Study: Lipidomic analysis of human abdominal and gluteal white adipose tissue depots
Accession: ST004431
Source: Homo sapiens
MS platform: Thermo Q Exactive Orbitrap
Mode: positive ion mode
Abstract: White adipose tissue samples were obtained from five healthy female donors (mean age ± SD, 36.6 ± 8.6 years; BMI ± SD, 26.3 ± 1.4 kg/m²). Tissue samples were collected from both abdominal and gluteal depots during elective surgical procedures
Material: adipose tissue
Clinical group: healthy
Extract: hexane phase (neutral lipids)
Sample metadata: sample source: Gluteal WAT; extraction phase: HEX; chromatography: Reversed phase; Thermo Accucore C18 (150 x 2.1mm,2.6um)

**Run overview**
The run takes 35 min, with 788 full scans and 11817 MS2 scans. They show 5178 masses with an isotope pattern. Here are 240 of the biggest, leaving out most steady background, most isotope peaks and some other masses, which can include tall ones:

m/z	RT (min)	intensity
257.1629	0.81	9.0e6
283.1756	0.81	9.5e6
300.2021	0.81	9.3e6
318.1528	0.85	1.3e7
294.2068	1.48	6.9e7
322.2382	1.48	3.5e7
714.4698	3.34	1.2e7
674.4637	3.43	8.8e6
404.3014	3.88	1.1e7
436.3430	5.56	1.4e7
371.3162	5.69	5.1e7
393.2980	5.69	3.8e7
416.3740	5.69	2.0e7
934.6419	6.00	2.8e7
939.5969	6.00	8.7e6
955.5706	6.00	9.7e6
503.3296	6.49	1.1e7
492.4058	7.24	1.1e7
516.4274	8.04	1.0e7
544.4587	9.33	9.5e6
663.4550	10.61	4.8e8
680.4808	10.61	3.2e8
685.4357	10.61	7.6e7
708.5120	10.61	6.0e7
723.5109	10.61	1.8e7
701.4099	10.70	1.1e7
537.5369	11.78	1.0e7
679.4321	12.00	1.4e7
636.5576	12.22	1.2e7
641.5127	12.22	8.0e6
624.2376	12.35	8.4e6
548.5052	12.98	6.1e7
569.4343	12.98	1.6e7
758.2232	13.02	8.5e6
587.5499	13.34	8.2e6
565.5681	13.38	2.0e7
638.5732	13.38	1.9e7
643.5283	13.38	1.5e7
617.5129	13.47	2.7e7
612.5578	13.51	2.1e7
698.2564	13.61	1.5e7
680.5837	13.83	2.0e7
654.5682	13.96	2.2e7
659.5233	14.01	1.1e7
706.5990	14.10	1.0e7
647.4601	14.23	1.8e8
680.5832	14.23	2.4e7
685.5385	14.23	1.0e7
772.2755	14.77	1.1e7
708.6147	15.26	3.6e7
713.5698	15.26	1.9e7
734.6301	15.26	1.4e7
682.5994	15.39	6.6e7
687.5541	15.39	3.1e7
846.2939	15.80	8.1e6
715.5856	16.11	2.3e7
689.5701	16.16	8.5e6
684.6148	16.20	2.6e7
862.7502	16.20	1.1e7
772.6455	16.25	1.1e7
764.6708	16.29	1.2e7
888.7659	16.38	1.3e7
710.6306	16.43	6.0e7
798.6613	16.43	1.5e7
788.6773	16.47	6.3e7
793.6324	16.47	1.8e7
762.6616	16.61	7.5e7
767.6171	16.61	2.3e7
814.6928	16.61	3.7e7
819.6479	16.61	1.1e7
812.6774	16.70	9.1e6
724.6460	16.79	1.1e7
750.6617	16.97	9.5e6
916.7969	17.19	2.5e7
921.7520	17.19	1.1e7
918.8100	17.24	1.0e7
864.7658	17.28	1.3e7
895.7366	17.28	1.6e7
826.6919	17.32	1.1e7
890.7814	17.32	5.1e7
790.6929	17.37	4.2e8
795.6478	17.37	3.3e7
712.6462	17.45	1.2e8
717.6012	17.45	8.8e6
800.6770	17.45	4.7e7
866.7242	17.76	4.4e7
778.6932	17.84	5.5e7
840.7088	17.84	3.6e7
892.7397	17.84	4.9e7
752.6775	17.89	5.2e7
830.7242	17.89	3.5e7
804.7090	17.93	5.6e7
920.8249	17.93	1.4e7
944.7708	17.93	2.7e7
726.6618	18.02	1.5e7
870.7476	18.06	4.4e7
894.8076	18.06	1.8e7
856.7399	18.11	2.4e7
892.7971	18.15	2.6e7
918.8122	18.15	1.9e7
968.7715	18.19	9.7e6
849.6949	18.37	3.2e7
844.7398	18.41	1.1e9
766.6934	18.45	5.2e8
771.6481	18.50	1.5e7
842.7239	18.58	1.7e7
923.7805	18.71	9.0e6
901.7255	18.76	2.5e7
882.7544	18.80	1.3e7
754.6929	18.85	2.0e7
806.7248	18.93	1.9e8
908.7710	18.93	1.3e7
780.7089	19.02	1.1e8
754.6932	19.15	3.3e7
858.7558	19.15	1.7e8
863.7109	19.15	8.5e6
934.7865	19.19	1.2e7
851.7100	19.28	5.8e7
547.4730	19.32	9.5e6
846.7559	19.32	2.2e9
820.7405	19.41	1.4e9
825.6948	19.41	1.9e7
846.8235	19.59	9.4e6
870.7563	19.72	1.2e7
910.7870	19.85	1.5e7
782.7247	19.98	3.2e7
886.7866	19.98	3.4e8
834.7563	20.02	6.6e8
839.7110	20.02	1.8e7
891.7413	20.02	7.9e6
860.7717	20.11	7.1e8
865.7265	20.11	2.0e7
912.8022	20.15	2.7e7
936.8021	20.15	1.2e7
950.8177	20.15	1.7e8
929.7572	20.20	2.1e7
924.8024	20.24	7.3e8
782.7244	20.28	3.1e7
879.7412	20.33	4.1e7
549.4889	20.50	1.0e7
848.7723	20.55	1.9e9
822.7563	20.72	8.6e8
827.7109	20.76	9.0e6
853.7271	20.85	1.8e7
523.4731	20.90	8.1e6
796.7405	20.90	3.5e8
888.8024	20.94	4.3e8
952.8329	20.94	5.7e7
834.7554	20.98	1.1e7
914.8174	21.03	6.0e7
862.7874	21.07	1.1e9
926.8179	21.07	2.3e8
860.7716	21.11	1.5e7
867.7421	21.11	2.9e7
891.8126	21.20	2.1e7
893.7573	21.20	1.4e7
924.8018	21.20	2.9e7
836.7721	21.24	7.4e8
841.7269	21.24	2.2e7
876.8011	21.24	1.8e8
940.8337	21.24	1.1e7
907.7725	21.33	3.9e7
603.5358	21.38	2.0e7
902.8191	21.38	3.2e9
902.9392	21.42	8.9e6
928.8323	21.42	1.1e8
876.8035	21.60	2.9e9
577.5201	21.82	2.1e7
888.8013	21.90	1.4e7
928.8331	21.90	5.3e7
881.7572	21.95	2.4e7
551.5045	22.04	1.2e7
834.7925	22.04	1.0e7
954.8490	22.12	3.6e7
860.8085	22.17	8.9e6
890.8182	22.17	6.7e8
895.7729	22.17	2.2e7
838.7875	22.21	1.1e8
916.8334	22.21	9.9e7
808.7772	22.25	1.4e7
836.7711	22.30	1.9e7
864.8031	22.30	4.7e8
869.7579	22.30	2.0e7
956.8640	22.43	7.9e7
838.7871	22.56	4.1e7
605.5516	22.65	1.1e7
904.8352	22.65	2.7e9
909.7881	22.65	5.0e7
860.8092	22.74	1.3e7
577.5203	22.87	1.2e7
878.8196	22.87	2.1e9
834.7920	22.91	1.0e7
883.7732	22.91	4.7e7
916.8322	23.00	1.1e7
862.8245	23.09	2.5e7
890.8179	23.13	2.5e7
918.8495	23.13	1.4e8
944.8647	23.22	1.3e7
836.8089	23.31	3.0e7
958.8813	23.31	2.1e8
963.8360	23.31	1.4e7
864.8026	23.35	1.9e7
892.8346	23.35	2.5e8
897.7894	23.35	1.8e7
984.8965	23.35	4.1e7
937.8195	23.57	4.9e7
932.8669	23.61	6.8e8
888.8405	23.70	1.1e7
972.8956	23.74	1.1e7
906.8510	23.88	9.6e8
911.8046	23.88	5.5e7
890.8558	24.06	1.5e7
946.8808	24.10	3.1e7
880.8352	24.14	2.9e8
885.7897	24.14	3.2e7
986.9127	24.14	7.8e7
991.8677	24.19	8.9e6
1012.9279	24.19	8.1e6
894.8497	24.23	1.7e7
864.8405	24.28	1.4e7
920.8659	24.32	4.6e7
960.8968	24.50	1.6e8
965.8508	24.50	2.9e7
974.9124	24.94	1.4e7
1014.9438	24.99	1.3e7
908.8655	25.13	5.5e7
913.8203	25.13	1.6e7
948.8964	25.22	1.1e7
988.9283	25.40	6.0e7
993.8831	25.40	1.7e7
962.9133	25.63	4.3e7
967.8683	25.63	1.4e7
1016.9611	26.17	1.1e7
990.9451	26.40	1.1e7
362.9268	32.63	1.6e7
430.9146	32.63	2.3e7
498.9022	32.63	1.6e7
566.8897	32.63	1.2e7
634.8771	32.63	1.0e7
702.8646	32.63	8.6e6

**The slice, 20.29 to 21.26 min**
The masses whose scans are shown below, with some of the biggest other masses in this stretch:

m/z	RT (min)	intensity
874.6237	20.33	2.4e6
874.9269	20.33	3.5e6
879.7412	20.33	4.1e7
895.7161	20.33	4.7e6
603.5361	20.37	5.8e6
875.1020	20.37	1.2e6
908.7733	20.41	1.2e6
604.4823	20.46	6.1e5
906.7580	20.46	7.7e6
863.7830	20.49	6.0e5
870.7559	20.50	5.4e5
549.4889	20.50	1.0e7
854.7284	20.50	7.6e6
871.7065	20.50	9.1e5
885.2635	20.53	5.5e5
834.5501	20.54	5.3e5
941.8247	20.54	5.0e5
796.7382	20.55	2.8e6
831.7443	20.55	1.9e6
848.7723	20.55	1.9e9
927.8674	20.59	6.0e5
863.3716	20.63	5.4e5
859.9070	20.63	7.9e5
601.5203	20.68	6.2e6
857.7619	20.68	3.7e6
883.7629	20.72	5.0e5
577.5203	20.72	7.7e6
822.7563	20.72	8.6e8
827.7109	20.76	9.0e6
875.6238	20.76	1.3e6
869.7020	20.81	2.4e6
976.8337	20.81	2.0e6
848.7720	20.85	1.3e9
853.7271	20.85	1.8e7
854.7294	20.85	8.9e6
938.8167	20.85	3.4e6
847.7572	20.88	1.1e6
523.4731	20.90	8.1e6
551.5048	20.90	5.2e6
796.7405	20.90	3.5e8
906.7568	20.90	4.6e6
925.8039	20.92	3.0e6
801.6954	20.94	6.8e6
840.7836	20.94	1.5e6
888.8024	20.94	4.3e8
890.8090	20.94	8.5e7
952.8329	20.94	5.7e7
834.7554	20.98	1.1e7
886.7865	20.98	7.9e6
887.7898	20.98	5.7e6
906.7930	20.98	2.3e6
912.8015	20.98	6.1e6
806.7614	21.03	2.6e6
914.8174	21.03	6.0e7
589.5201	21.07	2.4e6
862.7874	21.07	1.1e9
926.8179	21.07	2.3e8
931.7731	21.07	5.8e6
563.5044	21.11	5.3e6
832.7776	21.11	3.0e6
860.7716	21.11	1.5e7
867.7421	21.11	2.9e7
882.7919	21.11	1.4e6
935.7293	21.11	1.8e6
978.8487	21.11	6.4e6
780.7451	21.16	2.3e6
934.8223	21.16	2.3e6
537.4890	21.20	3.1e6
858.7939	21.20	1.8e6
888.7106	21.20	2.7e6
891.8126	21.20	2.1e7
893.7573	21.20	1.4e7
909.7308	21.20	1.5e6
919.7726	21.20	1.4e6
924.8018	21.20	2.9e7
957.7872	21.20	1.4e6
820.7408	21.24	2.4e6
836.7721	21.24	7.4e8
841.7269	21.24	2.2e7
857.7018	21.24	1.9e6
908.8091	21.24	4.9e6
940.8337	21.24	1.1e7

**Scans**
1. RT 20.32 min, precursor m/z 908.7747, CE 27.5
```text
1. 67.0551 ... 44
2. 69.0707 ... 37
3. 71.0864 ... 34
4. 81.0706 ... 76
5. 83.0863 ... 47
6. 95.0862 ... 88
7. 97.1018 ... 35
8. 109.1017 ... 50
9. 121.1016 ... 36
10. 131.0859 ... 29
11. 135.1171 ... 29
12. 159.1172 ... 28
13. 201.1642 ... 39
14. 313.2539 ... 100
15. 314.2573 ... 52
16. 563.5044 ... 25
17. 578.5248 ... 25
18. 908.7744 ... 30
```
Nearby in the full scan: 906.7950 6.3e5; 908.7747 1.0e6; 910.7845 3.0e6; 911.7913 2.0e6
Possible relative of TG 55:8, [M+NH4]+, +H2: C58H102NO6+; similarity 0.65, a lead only. Low-mass fragments fit 159.1172 C12H15+, 131.0859 C10H11+, 109.1017 C8H13+, 97.1018 C7H13+, 95.0862 C7H11+, 83.0863 C6H11+, 81.0706 C6H9+, 71.0864 C5H11+, 69.0707 C5H9+, 67.0551 C5H7+.

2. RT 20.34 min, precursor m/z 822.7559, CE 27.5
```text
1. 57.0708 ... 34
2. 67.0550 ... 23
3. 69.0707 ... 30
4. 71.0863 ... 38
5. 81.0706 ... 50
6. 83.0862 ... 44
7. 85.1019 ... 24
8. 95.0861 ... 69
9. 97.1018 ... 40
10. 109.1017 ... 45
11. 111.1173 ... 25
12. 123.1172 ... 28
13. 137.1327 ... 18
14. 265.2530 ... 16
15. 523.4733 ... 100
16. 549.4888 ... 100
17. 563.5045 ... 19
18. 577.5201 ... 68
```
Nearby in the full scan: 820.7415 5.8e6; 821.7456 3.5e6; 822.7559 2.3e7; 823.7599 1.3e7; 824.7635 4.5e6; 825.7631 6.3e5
[M+NH4]+ of TG 48:1, C51H96O6 (rule-based lipid annotation).
Annotated peaks:
577.5201 C37H69O4+
563.5045 C36H67O4+
549.4888 C35H65O4+
523.4733 C33H63O4+
265.2530 C18H33O+
111.1173 C8H15+
109.1017 C8H13+
97.1018 C7H13+
95.0861 C7H11+
85.1019 C6H13+
83.0862 C6H11+
81.0706 C6H9+
71.0863 C5H11+
69.0707 C5H9+
67.0550 C5H7+
57.0708 C4H9+

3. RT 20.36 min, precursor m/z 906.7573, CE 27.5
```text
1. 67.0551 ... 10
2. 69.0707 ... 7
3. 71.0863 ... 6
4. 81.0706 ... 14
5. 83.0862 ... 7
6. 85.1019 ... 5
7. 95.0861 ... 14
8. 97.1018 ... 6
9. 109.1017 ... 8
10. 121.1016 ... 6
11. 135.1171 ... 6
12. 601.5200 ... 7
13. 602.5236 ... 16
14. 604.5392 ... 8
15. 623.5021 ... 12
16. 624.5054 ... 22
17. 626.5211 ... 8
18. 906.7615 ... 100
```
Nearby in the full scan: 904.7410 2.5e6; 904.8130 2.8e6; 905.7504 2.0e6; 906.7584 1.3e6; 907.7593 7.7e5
Tentative composition C56H101NNaO6+. This ion alone may not settle the call. Estimated probability 0.73.
Annotated peaks:
906.7615 precursor
623.5021 C39H68NaO4+
109.1017 C8H13+
97.1018 C7H13+
95.0861 C7H11+
85.1019 C6H13+
83.0862 C6H11+
81.0706 C6H9+
71.0863 C5H11+
69.0707 C5H9+
67.0551 C5H7+

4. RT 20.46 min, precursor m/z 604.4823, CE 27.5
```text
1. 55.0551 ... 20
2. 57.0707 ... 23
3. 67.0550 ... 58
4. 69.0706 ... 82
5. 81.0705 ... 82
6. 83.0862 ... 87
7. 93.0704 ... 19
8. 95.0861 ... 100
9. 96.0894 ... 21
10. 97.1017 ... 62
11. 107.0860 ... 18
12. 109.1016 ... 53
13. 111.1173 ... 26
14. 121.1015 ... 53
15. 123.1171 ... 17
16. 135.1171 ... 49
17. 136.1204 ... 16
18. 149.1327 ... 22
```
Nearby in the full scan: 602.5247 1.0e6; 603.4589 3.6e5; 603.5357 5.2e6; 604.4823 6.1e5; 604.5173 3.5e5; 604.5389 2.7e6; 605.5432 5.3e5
Low-mass fragments fit 111.1173 C8H15+, 109.1016 C8H13+, 107.0860 C8H11+, 97.1017 C7H13+, 95.0861 C7H11+, 93.0704 C7H9+, 83.0862 C6H11+, 81.0705 C6H9+, 69.0706 C5H9+, 67.0550 C5H7+, 57.0707 C4H9+, 55.0551 C4H7+. The spectrum may be mixed.

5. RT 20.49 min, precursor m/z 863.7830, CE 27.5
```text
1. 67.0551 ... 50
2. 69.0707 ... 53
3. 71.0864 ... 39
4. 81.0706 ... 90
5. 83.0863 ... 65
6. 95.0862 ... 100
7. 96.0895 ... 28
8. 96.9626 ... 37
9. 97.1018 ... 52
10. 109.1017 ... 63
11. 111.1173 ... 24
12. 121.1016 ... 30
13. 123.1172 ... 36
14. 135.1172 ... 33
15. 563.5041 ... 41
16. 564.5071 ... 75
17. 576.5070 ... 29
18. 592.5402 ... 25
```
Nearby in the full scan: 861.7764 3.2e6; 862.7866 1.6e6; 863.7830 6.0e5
Ion formula C53H103N2O6+; adduct and structure open. This ion alone may not settle the call. Estimated probability 0.98.
Annotated peaks:
111.1173 C8H15+
109.1017 C8H13+
97.1018 C7H13+
95.0862 C7H11+
83.0863 C6H11+
81.0706 C6H9+
71.0864 C5H11+
69.0707 C5H9+
67.0551 C5H7+

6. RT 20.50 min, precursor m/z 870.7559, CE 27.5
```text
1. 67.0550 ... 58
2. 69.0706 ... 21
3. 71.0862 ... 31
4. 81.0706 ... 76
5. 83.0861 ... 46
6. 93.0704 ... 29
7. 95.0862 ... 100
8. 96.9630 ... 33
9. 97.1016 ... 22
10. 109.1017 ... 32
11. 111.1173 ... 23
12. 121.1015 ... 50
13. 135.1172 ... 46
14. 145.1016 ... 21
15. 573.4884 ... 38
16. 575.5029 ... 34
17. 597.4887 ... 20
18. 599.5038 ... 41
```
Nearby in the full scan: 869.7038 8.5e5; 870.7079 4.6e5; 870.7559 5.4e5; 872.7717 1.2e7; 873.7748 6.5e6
Tentative composition C53H101NNaO6+. This ion alone may not settle the call. Estimated probability 0.88.
Annotated peaks:
599.5038 C37H68NaO4+
597.4887 C37H66NaO4+
575.5029 C35H68NaO4+
145.1016 C11H13+
111.1173 C8H15+
109.1017 C8H13+
97.1016 C7H13+
95.0862 C7H11+
93.0704 C7H9+
83.0861 C6H11+
81.0706 C6H9+
71.0862 C5H11+
69.0706 C5H9+
67.0550 C5H7+

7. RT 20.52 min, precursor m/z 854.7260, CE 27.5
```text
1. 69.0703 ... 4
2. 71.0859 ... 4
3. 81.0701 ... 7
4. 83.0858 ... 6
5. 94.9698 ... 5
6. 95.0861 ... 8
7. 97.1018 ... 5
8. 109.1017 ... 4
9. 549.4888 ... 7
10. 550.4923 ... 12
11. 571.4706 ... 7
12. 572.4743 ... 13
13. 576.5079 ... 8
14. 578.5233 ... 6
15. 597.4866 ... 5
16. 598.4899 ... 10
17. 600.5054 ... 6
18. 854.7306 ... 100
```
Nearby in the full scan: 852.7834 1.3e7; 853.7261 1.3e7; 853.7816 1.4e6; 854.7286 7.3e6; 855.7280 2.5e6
Low-mass fragments fit 109.1017 C8H13+, 97.1018 C7H13+, 95.0861 C7H11+, 83.0858 C6H11+, 81.0701 C6H9+, 71.0859 C5H11+, 69.0703 C5H9+.

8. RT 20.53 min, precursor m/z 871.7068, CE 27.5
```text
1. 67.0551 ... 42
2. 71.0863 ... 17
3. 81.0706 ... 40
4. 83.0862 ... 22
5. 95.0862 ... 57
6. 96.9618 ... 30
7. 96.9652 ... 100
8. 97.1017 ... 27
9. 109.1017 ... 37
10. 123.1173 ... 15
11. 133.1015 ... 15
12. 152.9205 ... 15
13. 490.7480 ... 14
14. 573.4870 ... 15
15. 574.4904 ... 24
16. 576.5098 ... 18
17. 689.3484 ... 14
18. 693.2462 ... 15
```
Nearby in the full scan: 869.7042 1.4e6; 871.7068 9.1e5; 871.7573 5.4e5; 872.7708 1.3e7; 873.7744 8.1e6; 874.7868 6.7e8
Low-mass fragments fit 133.1015 C10H13+, 109.1017 C8H13+, 97.1017 C7H13+, 95.0862 C7H11+, 83.0862 C6H11+, 81.0706 C6H9+, 71.0863 C5H11+, 67.0551 C5H7+.

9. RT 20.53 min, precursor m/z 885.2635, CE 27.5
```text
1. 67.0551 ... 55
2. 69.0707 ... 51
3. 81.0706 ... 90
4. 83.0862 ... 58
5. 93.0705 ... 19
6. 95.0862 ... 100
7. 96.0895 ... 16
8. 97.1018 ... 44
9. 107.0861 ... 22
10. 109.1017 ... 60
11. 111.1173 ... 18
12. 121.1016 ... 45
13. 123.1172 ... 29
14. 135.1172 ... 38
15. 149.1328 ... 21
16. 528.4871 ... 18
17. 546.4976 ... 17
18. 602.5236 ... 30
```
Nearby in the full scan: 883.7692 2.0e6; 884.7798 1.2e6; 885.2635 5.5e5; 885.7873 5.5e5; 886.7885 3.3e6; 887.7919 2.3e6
Low-mass fragments fit 111.1173 C8H15+, 109.1017 C8H13+, 107.0861 C8H11+, 97.1018 C7H13+, 95.0862 C7H11+, 93.0705 C7H9+, 83.0862 C6H11+, 81.0706 C6H9+, 69.0707 C5H9+, 67.0551 C5H7+. The spectrum may be mixed.

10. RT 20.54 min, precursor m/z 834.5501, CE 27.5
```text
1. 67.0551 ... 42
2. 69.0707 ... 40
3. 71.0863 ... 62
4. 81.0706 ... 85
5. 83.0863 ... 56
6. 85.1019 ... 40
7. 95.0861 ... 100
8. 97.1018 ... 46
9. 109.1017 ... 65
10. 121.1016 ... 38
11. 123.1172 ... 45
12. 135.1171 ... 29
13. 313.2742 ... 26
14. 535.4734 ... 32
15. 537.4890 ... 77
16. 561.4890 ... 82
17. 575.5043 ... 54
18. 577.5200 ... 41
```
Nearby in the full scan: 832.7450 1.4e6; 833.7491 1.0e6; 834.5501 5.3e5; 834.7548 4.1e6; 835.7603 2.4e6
Low-mass fragments fit 109.1017 C8H13+, 97.1018 C7H13+, 95.0861 C7H11+, 85.1019 C6H13+, 83.0863 C6H11+, 81.0706 C6H9+, 71.0863 C5H11+, 69.0707 C5H9+, 67.0551 C5H7+. The spectrum may be mixed.

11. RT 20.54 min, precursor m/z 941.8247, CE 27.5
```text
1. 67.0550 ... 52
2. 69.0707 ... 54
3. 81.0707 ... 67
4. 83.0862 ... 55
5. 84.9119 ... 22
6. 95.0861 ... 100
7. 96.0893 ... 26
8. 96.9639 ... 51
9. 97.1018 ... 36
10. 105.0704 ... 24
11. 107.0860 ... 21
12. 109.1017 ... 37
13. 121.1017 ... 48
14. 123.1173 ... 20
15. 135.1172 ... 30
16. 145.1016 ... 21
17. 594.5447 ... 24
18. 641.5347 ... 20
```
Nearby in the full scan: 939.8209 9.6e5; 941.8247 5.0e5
Low-mass fragments fit 145.1016 C11H13+, 109.1017 C8H13+, 107.0860 C8H11+, 105.0704 C8H9+, 97.1018 C7H13+, 95.0861 C7H11+, 83.0862 C6H11+, 81.0707 C6H9+, 69.0707 C5H9+, 67.0550 C5H7+.

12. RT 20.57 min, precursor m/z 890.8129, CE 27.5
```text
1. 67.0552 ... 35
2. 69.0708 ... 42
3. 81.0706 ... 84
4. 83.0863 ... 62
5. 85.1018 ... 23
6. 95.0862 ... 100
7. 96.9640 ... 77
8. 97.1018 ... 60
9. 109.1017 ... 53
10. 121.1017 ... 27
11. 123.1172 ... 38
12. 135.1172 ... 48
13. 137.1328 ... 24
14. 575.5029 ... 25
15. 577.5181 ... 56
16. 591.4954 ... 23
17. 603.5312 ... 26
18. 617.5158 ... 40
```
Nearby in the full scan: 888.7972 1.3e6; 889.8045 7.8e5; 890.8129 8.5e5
Tentative composition C56H106NO6+.

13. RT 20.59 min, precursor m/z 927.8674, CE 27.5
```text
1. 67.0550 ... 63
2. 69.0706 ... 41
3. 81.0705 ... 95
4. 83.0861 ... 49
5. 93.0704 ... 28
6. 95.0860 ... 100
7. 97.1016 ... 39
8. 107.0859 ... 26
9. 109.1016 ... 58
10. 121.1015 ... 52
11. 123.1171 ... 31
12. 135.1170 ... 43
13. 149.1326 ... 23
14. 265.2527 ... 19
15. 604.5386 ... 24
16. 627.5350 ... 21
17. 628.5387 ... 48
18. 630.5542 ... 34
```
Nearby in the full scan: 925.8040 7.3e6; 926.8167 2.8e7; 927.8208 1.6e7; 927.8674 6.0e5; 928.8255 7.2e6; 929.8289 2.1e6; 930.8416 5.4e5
Low-mass fragments fit 109.1016 C8H13+, 107.0859 C8H11+, 97.1016 C7H13+, 95.0860 C7H11+, 93.0704 C7H9+, 83.0861 C6H11+, 81.0705 C6H9+, 69.0706 C5H9+, 67.0550 C5H7+. The spectrum may be mixed.

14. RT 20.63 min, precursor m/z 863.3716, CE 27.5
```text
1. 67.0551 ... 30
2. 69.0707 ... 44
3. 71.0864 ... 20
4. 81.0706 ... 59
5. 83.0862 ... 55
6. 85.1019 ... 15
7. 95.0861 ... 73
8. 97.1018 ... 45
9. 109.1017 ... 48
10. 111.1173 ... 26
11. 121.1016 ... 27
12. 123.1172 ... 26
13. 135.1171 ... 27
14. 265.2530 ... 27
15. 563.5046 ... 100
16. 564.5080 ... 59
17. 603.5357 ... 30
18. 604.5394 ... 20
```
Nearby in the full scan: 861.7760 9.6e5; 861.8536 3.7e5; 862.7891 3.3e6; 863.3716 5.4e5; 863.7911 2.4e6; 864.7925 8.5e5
Low-mass fragments fit 111.1173 C8H15+, 109.1017 C8H13+, 97.1018 C7H13+, 95.0861 C7H11+, 85.1019 C6H13+, 83.0862 C6H11+, 81.0706 C6H9+, 71.0864 C5H11+, 69.0707 C5H9+, 67.0551 C5H7+. The spectrum may be mixed.

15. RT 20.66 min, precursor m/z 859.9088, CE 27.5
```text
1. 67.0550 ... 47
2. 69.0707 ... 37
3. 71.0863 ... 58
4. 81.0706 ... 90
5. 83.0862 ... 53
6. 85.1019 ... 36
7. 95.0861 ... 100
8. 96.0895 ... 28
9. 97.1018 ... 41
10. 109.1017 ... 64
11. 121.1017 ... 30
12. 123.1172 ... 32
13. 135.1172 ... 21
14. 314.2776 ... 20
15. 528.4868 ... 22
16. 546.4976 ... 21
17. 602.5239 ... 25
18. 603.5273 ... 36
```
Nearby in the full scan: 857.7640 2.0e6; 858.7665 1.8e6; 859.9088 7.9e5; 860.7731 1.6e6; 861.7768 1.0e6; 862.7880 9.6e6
Low-mass fragments fit 109.1017 C8H13+, 97.1018 C7H13+, 95.0861 C7H11+, 85.1019 C6H13+, 83.0862 C6H11+, 81.0706 C6H9+, 71.0863 C5H11+, 69.0707 C5H9+, 67.0550 C5H7+.

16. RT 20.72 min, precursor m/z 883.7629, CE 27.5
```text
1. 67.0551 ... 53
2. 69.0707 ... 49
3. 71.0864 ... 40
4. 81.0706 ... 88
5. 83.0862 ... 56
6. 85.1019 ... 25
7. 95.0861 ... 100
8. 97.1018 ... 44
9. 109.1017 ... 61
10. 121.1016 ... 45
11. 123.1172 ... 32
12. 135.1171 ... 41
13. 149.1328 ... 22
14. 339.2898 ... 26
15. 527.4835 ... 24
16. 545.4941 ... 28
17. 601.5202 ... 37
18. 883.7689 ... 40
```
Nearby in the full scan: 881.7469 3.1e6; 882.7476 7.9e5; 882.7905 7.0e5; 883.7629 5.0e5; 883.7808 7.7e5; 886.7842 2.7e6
Low-mass fragments fit 109.1017 C8H13+, 97.1018 C7H13+, 95.0861 C7H11+, 85.1019 C6H13+, 83.0862 C6H11+, 81.0706 C6H9+, 71.0864 C5H11+, 69.0707 C5H9+, 67.0551 C5H7+. The spectrum may be mixed.

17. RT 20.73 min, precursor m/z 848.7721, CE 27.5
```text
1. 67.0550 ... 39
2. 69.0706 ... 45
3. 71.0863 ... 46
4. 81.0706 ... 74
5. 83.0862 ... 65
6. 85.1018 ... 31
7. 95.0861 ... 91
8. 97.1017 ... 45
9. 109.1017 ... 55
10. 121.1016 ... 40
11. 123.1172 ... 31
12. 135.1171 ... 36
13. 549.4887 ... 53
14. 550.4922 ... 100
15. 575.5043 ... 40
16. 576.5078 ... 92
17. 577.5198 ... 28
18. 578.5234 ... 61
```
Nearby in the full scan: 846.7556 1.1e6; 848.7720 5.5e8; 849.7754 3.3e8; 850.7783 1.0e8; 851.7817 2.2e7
triacylglycerol; TG 50:2; C53H98O6; [M+NH4]+.
Annotated peaks:
577.5198 C37H69O4+
575.5043 C37H67O4+
549.4887 C35H65O4+
109.1017 C8H13+
97.1017 C7H13+
95.0861 C7H11+
85.1018 C6H13+
83.0862 C6H11+
81.0706 C6H9+
71.0863 C5H11+
69.0706 C5H9+
67.0550 C5H7+

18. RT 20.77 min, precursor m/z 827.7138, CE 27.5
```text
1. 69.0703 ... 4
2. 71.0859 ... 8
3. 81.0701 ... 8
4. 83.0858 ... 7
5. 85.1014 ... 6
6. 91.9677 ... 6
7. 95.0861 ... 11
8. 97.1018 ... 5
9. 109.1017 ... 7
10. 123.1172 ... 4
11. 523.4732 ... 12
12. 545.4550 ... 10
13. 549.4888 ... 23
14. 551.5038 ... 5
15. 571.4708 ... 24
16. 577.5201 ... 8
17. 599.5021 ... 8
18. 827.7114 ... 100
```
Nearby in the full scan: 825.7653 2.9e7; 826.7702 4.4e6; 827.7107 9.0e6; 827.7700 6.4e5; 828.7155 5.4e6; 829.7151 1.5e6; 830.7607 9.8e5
This mass peaks at the same time as that of scan 2, and together they fit one molecule, C51H96O6, as [M+NH4]+ there and [M+Na]+ here. That would make the ion C51H96NaO6+.
Annotated peaks:
827.7114 precursor
599.5021 C37H68NaO4+
571.4708 C35H64NaO4+
551.5038 C33H68NaO4+
545.4550 C33H62NaO4+
109.1017 C8H13+
97.1018 C7H13+
95.0861 C7H11+
85.1014 C6H13+
83.0858 C6H11+
81.0701 C6H9+
71.0859 C5H11+
69.0703 C5H9+

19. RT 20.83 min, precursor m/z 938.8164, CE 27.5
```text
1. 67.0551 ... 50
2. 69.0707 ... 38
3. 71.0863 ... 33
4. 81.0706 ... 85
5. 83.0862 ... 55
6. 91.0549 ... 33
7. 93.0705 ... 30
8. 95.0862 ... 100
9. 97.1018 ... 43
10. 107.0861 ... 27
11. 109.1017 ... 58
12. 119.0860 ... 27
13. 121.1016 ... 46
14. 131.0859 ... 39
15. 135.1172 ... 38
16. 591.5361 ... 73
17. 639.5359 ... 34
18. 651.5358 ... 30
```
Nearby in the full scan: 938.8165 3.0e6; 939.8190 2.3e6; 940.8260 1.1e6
Lipid: TG 57:6 (C60H104O6, [M+NH4]+).
Annotated peaks:
651.5358 C43H71O4+
639.5359 C42H71O4+
591.5361 C38H71O4+
131.0859 C10H11+
119.0860 C9H11+
109.1017 C8H13+
107.0861 C8H11+
97.1018 C7H13+
95.0862 C7H11+
93.0705 C7H9+
91.0549 C7H7+
83.0862 C6H11+
81.0706 C6H9+
71.0863 C5H11+
69.0707 C5H9+
67.0551 C5H7+

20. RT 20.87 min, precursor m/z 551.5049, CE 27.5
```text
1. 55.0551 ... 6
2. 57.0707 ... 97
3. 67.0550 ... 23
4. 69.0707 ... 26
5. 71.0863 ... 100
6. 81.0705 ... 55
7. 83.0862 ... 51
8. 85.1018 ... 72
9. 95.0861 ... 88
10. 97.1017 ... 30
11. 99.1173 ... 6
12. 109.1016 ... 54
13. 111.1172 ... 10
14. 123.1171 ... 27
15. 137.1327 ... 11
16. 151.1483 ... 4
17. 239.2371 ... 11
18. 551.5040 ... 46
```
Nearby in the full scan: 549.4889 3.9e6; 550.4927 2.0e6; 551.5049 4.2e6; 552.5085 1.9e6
Ion formula C35H67O4+; adduct and structure open. Estimated probability 1.00. Likely class: Glycerolipids.
Annotated peaks:
551.5040 precursor
239.2371 C16H31O+
151.1483 C11H19+
111.1172 C8H15+
109.1016 C8H13+
99.1173 C7H15+
97.1017 C7H13+
95.0861 C7H11+
85.1018 C6H13+
83.0862 C6H11+
81.0705 C6H9+
71.0863 C5H11+
69.0707 C5H9+
67.0550 C5H7+
57.0707 C4H9+
55.0551 C4H7+

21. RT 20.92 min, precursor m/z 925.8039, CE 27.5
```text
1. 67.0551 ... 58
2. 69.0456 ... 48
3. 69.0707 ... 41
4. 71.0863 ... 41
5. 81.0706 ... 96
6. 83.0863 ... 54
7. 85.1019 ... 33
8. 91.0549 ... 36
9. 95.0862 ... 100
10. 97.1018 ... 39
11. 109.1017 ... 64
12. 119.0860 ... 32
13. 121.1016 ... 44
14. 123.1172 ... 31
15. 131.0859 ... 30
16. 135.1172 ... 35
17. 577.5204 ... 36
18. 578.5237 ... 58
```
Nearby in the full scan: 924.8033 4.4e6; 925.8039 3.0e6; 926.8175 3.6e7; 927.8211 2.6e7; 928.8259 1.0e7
Tentative composition C59H106NO6+.

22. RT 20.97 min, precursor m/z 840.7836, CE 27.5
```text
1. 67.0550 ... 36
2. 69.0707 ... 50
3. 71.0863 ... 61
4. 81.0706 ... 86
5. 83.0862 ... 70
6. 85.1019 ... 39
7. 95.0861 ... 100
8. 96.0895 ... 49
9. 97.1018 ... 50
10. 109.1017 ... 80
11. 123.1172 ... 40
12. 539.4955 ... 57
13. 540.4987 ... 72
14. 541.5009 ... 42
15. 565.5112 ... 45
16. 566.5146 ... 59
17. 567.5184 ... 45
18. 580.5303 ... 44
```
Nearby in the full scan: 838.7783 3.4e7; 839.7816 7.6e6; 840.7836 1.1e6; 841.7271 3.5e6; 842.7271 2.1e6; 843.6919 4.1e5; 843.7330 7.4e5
Low-mass fragments fit 109.1017 C8H13+, 97.1018 C7H13+, 95.0861 C7H11+, 85.1019 C6H13+, 83.0862 C6H11+, 81.0706 C6H9+, 71.0863 C5H11+, 69.0707 C5H9+, 67.0550 C5H7+.

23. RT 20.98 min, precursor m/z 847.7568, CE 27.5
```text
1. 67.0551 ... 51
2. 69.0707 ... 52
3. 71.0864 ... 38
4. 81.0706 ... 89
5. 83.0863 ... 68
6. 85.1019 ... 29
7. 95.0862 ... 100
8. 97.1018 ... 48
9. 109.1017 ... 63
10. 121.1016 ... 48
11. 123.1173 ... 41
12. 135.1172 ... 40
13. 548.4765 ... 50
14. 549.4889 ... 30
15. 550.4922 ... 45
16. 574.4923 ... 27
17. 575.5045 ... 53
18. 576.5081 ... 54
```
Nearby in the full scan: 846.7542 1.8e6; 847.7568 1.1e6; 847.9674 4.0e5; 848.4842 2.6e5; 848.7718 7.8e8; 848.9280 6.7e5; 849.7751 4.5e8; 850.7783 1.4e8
Low-mass fragments fit 109.1017 C8H13+, 97.1018 C7H13+, 95.0862 C7H11+, 85.1019 C6H13+, 83.0863 C6H11+, 81.0706 C6H9+, 71.0864 C5H11+, 69.0707 C5H9+, 67.0551 C5H7+.

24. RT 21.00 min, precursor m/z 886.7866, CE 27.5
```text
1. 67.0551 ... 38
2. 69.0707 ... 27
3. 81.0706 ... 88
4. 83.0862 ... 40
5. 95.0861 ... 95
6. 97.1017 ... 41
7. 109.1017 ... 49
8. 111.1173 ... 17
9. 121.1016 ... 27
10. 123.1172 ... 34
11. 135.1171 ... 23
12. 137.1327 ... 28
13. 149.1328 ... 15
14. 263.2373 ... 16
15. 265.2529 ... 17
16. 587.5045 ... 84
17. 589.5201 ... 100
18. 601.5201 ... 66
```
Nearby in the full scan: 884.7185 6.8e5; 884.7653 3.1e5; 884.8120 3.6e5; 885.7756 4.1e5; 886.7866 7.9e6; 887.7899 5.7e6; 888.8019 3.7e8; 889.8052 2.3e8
[M+NH4]+ of TG 53:4, C56H100O6 (rule-based lipid annotation). Sum composition; the individual chains are not resolved.
Annotated peaks:
601.5201 C39H69O4+
589.5201 C38H69O4+
587.5045 C38H67O4+
265.2529 C18H33O+
263.2373 C18H31O+
111.1173 C8H15+
109.1017 C8H13+
97.1017 C7H13+
95.0861 C7H11+
83.0862 C6H11+
81.0706 C6H9+
69.0707 C5H9+
67.0551 C5H7+

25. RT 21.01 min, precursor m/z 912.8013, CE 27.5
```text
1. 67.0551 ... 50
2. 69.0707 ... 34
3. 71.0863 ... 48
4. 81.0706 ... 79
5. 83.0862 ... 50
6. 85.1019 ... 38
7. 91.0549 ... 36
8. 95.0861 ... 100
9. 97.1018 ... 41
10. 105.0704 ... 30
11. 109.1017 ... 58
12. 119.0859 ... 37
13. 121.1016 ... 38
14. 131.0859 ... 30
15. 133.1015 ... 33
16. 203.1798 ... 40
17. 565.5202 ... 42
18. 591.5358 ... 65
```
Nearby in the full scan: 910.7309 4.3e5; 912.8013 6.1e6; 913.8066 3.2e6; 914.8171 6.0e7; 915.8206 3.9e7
Level 3: TG 55:5 | C58H102O6 | [M+NH4]+.
Annotated peaks:
591.5358 C38H71O4+
565.5202 C36H69O4+
203.1798 C15H23+
133.1015 C10H13+
131.0859 C10H11+
119.0859 C9H11+
109.1017 C8H13+
105.0704 C8H9+
97.1018 C7H13+
95.0861 C7H11+
91.0549 C7H7+
85.1019 C6H13+
83.0862 C6H11+
81.0706 C6H9+
71.0863 C5H11+
69.0707 C5H9+
67.0551 C5H7+

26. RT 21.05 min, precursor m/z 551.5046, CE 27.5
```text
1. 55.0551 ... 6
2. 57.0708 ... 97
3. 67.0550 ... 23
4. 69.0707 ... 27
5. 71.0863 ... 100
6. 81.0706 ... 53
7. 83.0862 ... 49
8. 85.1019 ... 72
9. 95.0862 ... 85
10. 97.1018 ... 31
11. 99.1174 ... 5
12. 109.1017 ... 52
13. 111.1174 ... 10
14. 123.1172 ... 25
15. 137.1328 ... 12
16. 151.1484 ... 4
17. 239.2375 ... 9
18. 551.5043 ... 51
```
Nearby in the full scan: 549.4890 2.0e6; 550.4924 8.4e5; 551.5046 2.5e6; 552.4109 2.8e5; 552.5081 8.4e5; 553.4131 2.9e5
Tentative composition C35H67O4+.
Annotated peaks:
551.5043 precursor
239.2375 C16H31O+
151.1484 C11H19+
111.1174 C8H15+
109.1017 C8H13+
99.1174 C7H15+
97.1018 C7H13+
95.0862 C7H11+
85.1019 C6H13+
83.0862 C6H11+
81.0706 C6H9+
71.0863 C5H11+
69.0707 C5H9+
67.0550 C5H7+
57.0708 C4H9+
55.0551 C4H7+

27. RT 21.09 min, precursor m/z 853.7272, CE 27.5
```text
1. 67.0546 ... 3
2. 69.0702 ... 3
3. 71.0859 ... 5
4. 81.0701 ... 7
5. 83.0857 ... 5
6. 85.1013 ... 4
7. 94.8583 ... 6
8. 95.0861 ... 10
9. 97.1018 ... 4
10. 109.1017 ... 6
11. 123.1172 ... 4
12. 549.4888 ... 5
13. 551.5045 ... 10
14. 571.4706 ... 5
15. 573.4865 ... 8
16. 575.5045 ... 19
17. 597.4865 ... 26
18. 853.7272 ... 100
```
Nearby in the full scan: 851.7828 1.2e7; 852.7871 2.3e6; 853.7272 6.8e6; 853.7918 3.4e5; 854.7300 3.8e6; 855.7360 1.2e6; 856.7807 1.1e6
This mass peaks at the same time as that of scan 17, and together they fit one molecule, C53H98O6, as [M+NH4]+ there and [M+Na]+ here. So this ion is probably C53H98NaO6+.
Annotated peaks:
853.7272 precursor
597.4865 C37H66NaO4+
573.4865 C35H66NaO4+
571.4706 C35H64NaO4+
109.1017 C8H13+
97.1018 C7H13+
95.0861 C7H11+
85.1013 C6H13+
83.0857 C6H11+
81.0701 C6H9+
71.0859 C5H11+
69.0702 C5H9+
67.0546 C5H7+

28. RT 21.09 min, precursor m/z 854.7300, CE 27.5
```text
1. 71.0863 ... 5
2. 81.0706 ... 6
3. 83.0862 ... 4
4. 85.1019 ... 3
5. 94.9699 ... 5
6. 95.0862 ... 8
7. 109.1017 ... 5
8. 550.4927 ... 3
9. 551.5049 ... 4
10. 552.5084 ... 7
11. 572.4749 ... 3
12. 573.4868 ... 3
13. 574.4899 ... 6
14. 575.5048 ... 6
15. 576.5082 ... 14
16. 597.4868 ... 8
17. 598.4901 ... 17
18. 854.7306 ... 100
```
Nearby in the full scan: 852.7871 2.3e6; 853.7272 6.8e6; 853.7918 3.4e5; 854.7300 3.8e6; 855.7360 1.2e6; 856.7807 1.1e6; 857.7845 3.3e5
Tentative composition C53H98NaO6+. Estimated probability 0.87. Likely class: Glycerolipids. The selected precursor is its M+1 isotope peak.

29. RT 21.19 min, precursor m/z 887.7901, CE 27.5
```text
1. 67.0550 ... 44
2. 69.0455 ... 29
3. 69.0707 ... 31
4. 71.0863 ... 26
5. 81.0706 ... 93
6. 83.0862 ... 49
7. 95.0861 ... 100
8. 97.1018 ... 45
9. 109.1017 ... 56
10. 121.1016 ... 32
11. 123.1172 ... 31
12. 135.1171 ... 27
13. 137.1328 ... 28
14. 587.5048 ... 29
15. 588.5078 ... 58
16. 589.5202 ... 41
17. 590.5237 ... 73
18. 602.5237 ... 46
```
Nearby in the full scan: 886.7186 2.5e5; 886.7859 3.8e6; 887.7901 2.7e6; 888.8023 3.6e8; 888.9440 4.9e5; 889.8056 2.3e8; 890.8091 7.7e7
Tentative composition C56H104NO6+.

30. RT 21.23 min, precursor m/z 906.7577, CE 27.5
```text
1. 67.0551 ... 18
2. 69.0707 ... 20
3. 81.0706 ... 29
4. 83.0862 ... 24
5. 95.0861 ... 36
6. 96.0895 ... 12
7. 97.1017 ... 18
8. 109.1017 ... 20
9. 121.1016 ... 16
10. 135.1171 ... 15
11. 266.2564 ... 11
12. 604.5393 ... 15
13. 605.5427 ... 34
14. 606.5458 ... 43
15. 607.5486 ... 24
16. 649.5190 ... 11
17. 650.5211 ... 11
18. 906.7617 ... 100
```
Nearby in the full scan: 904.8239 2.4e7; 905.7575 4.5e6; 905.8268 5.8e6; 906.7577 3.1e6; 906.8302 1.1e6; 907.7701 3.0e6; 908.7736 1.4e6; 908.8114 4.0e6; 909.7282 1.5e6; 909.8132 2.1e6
Tentative composition C57H102NaO6+. Estimated probability 0.86. Likely class: Glycerolipids. The selected precursor is its M+1 isotope peak.

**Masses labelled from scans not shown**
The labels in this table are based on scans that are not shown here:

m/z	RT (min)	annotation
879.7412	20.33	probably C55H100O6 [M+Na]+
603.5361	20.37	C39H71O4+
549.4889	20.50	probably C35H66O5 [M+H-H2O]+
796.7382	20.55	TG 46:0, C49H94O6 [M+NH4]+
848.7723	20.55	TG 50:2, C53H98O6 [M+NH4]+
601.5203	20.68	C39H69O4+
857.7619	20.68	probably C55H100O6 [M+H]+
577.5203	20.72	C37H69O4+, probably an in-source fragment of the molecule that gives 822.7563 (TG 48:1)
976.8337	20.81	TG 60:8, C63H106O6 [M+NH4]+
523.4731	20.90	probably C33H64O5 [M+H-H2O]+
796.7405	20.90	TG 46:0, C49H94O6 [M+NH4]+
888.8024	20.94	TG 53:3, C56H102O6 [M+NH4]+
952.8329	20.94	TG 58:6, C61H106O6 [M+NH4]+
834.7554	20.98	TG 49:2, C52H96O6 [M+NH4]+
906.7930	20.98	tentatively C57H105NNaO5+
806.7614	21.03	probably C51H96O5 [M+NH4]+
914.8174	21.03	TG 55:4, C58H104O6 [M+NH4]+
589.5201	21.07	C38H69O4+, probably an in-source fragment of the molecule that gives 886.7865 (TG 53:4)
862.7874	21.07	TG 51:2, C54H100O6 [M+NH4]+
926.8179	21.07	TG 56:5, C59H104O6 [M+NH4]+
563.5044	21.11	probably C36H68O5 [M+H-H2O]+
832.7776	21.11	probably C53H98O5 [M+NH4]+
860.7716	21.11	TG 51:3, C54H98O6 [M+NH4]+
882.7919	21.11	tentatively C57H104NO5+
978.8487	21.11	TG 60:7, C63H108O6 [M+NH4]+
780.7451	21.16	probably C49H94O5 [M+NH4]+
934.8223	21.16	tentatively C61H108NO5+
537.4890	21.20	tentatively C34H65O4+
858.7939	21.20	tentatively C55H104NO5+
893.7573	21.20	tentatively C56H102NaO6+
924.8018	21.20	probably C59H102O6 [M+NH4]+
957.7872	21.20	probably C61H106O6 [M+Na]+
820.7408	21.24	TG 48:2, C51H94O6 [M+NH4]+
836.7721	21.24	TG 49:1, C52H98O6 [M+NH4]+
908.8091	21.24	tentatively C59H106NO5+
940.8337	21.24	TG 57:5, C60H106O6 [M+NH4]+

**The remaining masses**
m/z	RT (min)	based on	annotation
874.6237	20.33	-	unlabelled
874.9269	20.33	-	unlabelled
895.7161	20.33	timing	probably [M+K]+ of the molecule that gives 879.7412 (C55H100O6)
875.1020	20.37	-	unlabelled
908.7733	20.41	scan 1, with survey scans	probably an isotope peak of 905.7565
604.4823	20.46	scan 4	unlabelled
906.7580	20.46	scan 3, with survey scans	probably an isotope peak of 905.7565, and not the ion that its scan alone suggests
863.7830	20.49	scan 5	probably C53H103N2O6+
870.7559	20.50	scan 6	tentatively C53H101NNaO6+
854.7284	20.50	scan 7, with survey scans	probably an isotope peak of 853.7269
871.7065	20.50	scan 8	unlabelled
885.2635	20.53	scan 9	unlabelled
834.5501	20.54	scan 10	unlabelled
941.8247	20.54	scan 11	unlabelled
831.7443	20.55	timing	probably [M+H]+ of the molecule that gives 848.7723 (TG 50:2)
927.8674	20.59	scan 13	unlabelled
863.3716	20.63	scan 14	unlabelled
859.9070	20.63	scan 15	unlabelled
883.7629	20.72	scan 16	unlabelled
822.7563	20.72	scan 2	TG 48:1, C51H96O6 [M+NH4]+
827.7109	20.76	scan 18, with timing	probably [M+Na]+ of the molecule that gives 822.7563 (TG 48:1)
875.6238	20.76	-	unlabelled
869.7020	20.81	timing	probably [M+K]+ of the molecule that gives 848.7720 (TG 50:2)
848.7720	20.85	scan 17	TG 50:2, C53H98O6 [M+NH4]+
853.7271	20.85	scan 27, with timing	probably [M+Na]+ of the molecule that gives 848.7720 (TG 50:2)
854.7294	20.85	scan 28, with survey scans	probably an isotope peak of 853.7271
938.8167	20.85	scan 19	TG 57:6, C60H104O6 [M+NH4]+
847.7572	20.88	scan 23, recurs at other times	unlabelled (perhaps background, or a peak's tail)
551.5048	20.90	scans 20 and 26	C35H67O4+
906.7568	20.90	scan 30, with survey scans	probably an isotope peak of 905.7578
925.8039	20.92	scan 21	perhaps an isotope peak of C59H106NO6+
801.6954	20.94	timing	probably [M+Na]+ of the molecule that gives 796.7405 (TG 46:0)
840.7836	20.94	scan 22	unlabelled
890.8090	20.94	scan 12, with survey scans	probably an isotope peak of 888.8024
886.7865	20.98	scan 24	TG 53:4, C56H100O6 [M+NH4]+
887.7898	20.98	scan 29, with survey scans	probably an isotope peak of 886.7865
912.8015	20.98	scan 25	TG 55:5, C58H102O6 [M+NH4]+
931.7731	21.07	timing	probably [M+Na]+ of the molecule that gives 926.8179 (TG 56:5)
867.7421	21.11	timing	probably [M+Na]+ of the molecule that gives 862.7874 (TG 51:2)
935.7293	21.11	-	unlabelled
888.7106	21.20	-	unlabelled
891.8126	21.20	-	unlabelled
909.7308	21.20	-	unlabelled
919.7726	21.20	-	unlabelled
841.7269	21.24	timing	probably [M+Na]+ of the molecule that gives 836.7721 (TG 49:1)
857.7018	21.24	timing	probably [M+K]+ of the molecule that gives 836.7721 (TG 49:1)

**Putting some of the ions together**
- At 20.33 min, 2 masses probably come from one molecule, C55H100O6: 879.7412 [M+Na]+ and 895.7161 [M+K]+.
- At 20.55 min, 2 masses probably come from one molecule, TG 50:2 (C53H98O6): 848.7723 [M+NH4]+ and 831.7443 [M+H]+.
- At 20.72 min, 3 masses probably come from one molecule, TG 48:1 (C51H96O6): 822.7563 [M+NH4]+, 827.7109 [M+Na]+ and 577.5203 fragment.
- At 20.85 min, 3 masses probably come from one molecule, TG 50:2 (C53H98O6): 848.7720 [M+NH4]+, 853.7271 [M+Na]+ and 869.7020 [M+K]+.
- At 20.90 min, 2 masses probably come from one molecule, TG 46:0 (C49H94O6): 796.7405 [M+NH4]+ and 801.6954 [M+Na]+.
- At 20.98 min, 2 masses probably come from one molecule, TG 53:4 (C56H100O6): 886.7865 [M+NH4]+ and 589.5201 fragment.
- At 21.07 min, 2 masses probably come from one molecule, TG 51:2 (C54H100O6): 862.7874 [M+NH4]+ and 867.7421 [M+Na]+.
- At 21.07 min, 2 masses probably come from one molecule, TG 56:5 (C59H104O6): 926.8179 [M+NH4]+ and 931.7731 [M+Na]+.
- At 21.24 min, 3 masses probably come from one molecule, TG 49:1 (C52H98O6): 836.7721 [M+NH4]+, 841.7269 [M+Na]+ and 857.7018 [M+K]+.